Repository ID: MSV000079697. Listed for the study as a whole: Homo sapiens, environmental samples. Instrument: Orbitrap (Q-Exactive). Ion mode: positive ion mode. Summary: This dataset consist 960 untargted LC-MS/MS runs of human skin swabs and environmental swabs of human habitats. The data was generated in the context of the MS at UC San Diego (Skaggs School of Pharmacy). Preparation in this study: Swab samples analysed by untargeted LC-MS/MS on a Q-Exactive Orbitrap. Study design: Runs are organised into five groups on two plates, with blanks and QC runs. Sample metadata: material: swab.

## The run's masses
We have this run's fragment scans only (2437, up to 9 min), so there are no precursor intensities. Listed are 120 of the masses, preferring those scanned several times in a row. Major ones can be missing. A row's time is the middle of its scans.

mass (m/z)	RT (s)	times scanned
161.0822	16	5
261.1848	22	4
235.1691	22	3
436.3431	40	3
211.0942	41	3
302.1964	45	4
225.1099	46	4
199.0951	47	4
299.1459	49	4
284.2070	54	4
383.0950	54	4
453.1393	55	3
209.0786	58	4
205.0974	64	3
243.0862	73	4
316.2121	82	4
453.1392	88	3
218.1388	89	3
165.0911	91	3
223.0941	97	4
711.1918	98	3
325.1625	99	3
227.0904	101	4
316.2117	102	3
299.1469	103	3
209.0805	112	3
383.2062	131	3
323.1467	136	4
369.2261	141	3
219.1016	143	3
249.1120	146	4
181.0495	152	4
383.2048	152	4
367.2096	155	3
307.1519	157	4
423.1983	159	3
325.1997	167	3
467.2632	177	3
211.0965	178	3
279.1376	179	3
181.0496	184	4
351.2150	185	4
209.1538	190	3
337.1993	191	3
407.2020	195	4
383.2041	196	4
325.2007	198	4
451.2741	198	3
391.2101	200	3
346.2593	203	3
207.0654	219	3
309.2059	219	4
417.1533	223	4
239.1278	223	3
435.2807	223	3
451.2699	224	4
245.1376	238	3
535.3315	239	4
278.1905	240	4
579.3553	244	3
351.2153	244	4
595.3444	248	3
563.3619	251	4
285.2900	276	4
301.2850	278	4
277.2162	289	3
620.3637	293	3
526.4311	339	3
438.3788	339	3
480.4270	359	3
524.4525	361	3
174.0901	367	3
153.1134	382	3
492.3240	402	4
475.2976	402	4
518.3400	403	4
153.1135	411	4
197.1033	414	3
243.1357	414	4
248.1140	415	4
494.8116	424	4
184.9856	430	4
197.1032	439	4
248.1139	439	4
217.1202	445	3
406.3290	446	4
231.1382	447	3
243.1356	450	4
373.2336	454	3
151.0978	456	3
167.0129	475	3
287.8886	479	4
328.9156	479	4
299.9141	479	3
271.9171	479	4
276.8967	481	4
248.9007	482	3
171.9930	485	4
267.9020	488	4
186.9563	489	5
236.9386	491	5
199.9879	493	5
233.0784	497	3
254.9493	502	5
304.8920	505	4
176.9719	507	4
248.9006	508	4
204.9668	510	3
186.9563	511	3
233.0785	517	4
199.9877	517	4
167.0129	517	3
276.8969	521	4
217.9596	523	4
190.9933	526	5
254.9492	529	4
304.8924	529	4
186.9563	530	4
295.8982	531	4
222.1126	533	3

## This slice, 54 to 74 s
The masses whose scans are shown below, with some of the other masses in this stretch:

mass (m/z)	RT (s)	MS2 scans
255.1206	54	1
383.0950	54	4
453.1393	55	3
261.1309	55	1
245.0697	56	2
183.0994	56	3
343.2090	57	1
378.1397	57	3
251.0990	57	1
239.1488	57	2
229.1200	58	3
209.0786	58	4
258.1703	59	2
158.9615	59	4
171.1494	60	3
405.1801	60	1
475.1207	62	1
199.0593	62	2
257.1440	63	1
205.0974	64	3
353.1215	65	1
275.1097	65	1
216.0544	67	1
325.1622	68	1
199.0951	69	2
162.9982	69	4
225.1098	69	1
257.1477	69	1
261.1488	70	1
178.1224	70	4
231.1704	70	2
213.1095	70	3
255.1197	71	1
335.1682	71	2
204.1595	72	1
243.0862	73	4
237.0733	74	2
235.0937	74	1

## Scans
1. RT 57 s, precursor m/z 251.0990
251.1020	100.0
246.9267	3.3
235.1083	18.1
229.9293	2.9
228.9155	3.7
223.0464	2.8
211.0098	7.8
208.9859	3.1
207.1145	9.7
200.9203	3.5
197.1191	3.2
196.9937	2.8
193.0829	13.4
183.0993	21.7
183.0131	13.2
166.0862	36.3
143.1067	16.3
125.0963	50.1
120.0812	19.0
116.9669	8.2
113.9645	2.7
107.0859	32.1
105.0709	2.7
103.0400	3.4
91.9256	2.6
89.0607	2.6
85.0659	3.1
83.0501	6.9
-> Fragments with one fitting formula: 143.1067 C8H15O2+, 125.0963 C8H13O+, 120.0812 C8H10N+. Commonly read as 120.0812 (phenylalanine immonium), though other structures fit.

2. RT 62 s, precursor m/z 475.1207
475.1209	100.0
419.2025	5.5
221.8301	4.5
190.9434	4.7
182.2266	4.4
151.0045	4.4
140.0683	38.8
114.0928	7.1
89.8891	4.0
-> The ion is C21H24NaO11+. This ion alone may not settle the call.

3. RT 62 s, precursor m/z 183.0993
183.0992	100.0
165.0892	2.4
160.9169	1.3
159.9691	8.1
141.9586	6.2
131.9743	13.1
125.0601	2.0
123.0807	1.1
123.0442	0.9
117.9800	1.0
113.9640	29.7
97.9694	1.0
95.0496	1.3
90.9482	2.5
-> Ion formula probably C6H11N6O+. A better scan would help confirm this.

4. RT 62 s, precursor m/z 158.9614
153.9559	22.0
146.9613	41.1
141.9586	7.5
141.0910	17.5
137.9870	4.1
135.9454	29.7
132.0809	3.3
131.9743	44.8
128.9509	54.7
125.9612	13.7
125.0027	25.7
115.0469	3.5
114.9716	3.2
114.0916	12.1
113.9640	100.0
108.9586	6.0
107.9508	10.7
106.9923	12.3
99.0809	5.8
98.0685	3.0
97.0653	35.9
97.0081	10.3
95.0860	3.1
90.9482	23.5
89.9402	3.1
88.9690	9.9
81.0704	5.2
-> Reads as salt cluster ion.

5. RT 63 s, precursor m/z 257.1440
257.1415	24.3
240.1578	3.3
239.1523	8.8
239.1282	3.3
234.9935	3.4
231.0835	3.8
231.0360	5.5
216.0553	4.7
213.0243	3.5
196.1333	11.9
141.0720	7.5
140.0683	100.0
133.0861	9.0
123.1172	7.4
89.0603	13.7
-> No confident match or formula.

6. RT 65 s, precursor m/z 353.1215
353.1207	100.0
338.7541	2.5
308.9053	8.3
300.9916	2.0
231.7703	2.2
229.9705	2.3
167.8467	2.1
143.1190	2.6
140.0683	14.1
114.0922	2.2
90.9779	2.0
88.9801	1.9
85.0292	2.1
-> Ion formula probably C15H22NaO8+. A better scan would help confirm this.

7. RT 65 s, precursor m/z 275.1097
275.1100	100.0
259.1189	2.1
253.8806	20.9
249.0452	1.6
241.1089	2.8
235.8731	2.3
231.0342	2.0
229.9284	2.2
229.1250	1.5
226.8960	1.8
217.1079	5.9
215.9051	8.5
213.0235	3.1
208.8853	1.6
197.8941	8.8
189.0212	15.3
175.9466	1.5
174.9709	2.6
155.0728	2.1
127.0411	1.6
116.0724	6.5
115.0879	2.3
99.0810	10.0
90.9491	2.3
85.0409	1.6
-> Ion formula probably C10H20NaO7+. A better scan would help confirm this.

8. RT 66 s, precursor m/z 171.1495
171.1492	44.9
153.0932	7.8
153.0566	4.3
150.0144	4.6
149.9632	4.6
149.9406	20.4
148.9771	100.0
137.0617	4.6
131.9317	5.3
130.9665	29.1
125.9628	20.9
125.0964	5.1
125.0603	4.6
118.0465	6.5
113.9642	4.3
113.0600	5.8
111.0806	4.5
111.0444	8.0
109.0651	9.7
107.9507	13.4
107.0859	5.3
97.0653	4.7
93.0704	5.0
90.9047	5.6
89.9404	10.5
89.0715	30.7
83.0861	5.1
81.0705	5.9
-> Ion formula probably C9H19N2O+. A better scan would help confirm this. Much of the strong signal is not assigned to this ion.

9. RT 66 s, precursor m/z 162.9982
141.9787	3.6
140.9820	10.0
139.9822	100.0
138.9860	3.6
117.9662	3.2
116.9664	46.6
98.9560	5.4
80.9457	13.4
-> Reads as inorganic or metal-containing ion.

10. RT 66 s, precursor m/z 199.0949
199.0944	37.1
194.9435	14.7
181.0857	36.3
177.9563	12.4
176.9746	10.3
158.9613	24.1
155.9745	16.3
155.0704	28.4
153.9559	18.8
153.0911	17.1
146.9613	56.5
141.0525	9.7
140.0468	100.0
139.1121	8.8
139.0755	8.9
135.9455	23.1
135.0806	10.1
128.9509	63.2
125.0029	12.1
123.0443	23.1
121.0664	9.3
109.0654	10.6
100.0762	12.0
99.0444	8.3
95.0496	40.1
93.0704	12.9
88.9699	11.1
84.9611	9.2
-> Ion formula probably C8H16NaO4+. This ion alone may not settle the call. Much of the strong signal is not assigned to this ion.

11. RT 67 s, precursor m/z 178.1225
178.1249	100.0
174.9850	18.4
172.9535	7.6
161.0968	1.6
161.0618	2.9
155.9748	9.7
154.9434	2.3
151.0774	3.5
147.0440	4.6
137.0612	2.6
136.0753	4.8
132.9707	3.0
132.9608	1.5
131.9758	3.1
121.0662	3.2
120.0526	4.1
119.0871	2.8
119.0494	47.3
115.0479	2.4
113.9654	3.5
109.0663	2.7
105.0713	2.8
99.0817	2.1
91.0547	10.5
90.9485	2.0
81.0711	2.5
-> Losses from the precursor: C3H6 to 136.0753, C3H9N to 119.0494. Fragments with one fitting formula: 91.0547 C7H7+. Commonly read as 91.0547 (benzyl or tropylium), though other structures fit.

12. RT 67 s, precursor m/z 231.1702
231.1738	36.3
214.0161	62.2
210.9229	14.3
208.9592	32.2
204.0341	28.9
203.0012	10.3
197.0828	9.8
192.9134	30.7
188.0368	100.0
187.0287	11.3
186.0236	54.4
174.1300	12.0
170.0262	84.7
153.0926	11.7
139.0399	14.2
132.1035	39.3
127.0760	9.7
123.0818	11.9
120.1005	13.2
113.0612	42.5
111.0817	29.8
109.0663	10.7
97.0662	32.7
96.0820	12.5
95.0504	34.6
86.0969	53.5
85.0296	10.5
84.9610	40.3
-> The ion is C11H23N2O3+. A better scan would help confirm this.

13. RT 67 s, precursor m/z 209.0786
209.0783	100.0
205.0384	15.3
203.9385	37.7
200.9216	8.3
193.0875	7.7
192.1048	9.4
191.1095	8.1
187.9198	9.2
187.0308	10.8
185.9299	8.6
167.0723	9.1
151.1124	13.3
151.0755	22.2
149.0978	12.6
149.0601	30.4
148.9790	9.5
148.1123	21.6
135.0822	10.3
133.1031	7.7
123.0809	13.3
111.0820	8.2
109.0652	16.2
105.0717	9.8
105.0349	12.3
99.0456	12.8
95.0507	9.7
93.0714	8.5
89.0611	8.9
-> Ion formula probably C9H14NaO4+. A better scan would help confirm this.

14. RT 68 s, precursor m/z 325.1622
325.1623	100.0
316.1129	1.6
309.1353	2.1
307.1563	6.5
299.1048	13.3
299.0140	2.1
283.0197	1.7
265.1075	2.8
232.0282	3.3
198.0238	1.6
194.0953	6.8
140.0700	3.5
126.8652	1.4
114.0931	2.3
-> Ion formula probably C15H26NaO6+. A better scan would help confirm this.

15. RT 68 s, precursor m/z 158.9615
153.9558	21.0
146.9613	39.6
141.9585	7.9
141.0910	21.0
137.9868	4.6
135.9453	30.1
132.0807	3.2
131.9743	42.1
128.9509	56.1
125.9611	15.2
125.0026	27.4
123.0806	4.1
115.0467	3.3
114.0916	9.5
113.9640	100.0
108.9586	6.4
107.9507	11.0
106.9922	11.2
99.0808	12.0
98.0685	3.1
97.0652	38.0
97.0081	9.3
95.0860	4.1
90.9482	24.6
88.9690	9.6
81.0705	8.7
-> Reads as salt cluster ion.

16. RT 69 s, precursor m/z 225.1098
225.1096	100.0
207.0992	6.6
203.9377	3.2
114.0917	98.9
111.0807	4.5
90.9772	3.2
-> Ion formula probably C10H18NaO4+.

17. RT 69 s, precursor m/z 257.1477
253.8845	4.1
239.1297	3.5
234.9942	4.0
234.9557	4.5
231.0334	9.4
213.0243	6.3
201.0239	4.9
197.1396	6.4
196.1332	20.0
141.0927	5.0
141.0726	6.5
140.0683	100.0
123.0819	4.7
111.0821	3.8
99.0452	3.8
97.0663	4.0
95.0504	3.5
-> The ion is C10H22N2NaO4+. A better scan would help confirm this.
Peak assignments:
140.0683 C5H11NNaO2+

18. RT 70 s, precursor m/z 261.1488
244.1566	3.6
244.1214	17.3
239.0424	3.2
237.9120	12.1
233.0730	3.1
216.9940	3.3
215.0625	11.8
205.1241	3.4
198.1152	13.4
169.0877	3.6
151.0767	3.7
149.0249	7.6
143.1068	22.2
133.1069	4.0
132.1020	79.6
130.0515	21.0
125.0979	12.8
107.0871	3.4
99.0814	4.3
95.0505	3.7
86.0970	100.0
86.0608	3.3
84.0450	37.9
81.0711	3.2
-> Fragments with one fitting formula: 143.1068 C8H15O2+, 86.0970 C5H12N+, 84.0450 C4H6NO+. Commonly read as 86.0970 (leucine or isoleucine immonium), 84.0450 (glutamate or glutamine fragment), though other structures fit.

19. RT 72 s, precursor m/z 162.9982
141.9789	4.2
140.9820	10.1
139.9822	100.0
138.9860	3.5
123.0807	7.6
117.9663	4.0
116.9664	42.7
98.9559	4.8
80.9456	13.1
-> Reads as inorganic or metal-containing ion.

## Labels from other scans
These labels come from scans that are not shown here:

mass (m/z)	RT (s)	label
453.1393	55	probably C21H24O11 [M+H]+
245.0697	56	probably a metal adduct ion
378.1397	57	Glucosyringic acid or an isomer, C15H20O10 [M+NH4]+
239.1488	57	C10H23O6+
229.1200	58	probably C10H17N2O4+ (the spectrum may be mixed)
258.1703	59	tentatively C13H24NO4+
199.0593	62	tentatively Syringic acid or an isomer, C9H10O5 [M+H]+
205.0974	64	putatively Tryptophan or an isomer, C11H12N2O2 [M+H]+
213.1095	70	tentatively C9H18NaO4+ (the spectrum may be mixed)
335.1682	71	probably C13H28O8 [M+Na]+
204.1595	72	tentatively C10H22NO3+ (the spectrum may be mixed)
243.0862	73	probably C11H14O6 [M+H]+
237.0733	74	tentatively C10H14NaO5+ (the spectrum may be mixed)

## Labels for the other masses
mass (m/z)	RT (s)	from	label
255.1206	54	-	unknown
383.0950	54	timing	probably [M+Na]+ of the molecule that gives 378.1397 (Glucosyringic acid or an isomer)
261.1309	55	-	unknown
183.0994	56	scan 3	tentatively C6H11N6O+
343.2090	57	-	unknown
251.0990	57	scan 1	unknown
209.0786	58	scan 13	tentatively C9H14NaO4+
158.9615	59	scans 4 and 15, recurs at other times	probably a salt cluster ion (perhaps background, or a peak's tail)
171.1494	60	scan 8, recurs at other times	tentatively C9H19N2O+ (the spectrum may be mixed) (perhaps background, or a peak's tail)
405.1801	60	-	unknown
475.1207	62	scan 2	probably C21H24NaO11+
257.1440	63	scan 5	unknown
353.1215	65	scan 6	tentatively C15H22NaO8+
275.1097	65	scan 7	tentatively C10H20NaO7+
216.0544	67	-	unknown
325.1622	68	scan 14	tentatively C15H26NaO6+
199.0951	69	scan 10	tentatively C8H16NaO4+ (the spectrum may be mixed)
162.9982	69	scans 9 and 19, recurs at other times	probably an inorganic or metal-containing ion (perhaps background, or a peak's tail)
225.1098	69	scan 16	tentatively C10H18NaO4+
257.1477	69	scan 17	probably C10H22N2NaO4+
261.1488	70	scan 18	unknown
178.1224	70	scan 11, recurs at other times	unknown (perhaps background, or a peak's tail)
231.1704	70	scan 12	probably C11H23N2O3+
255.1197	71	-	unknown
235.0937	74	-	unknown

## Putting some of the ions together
- At 57 s, 2 masses probably come from one molecule, Glucosyringic acid or an isomer (C15H20O10): 378.1397 [M+NH4]+ and 383.0950 [M+Na]+.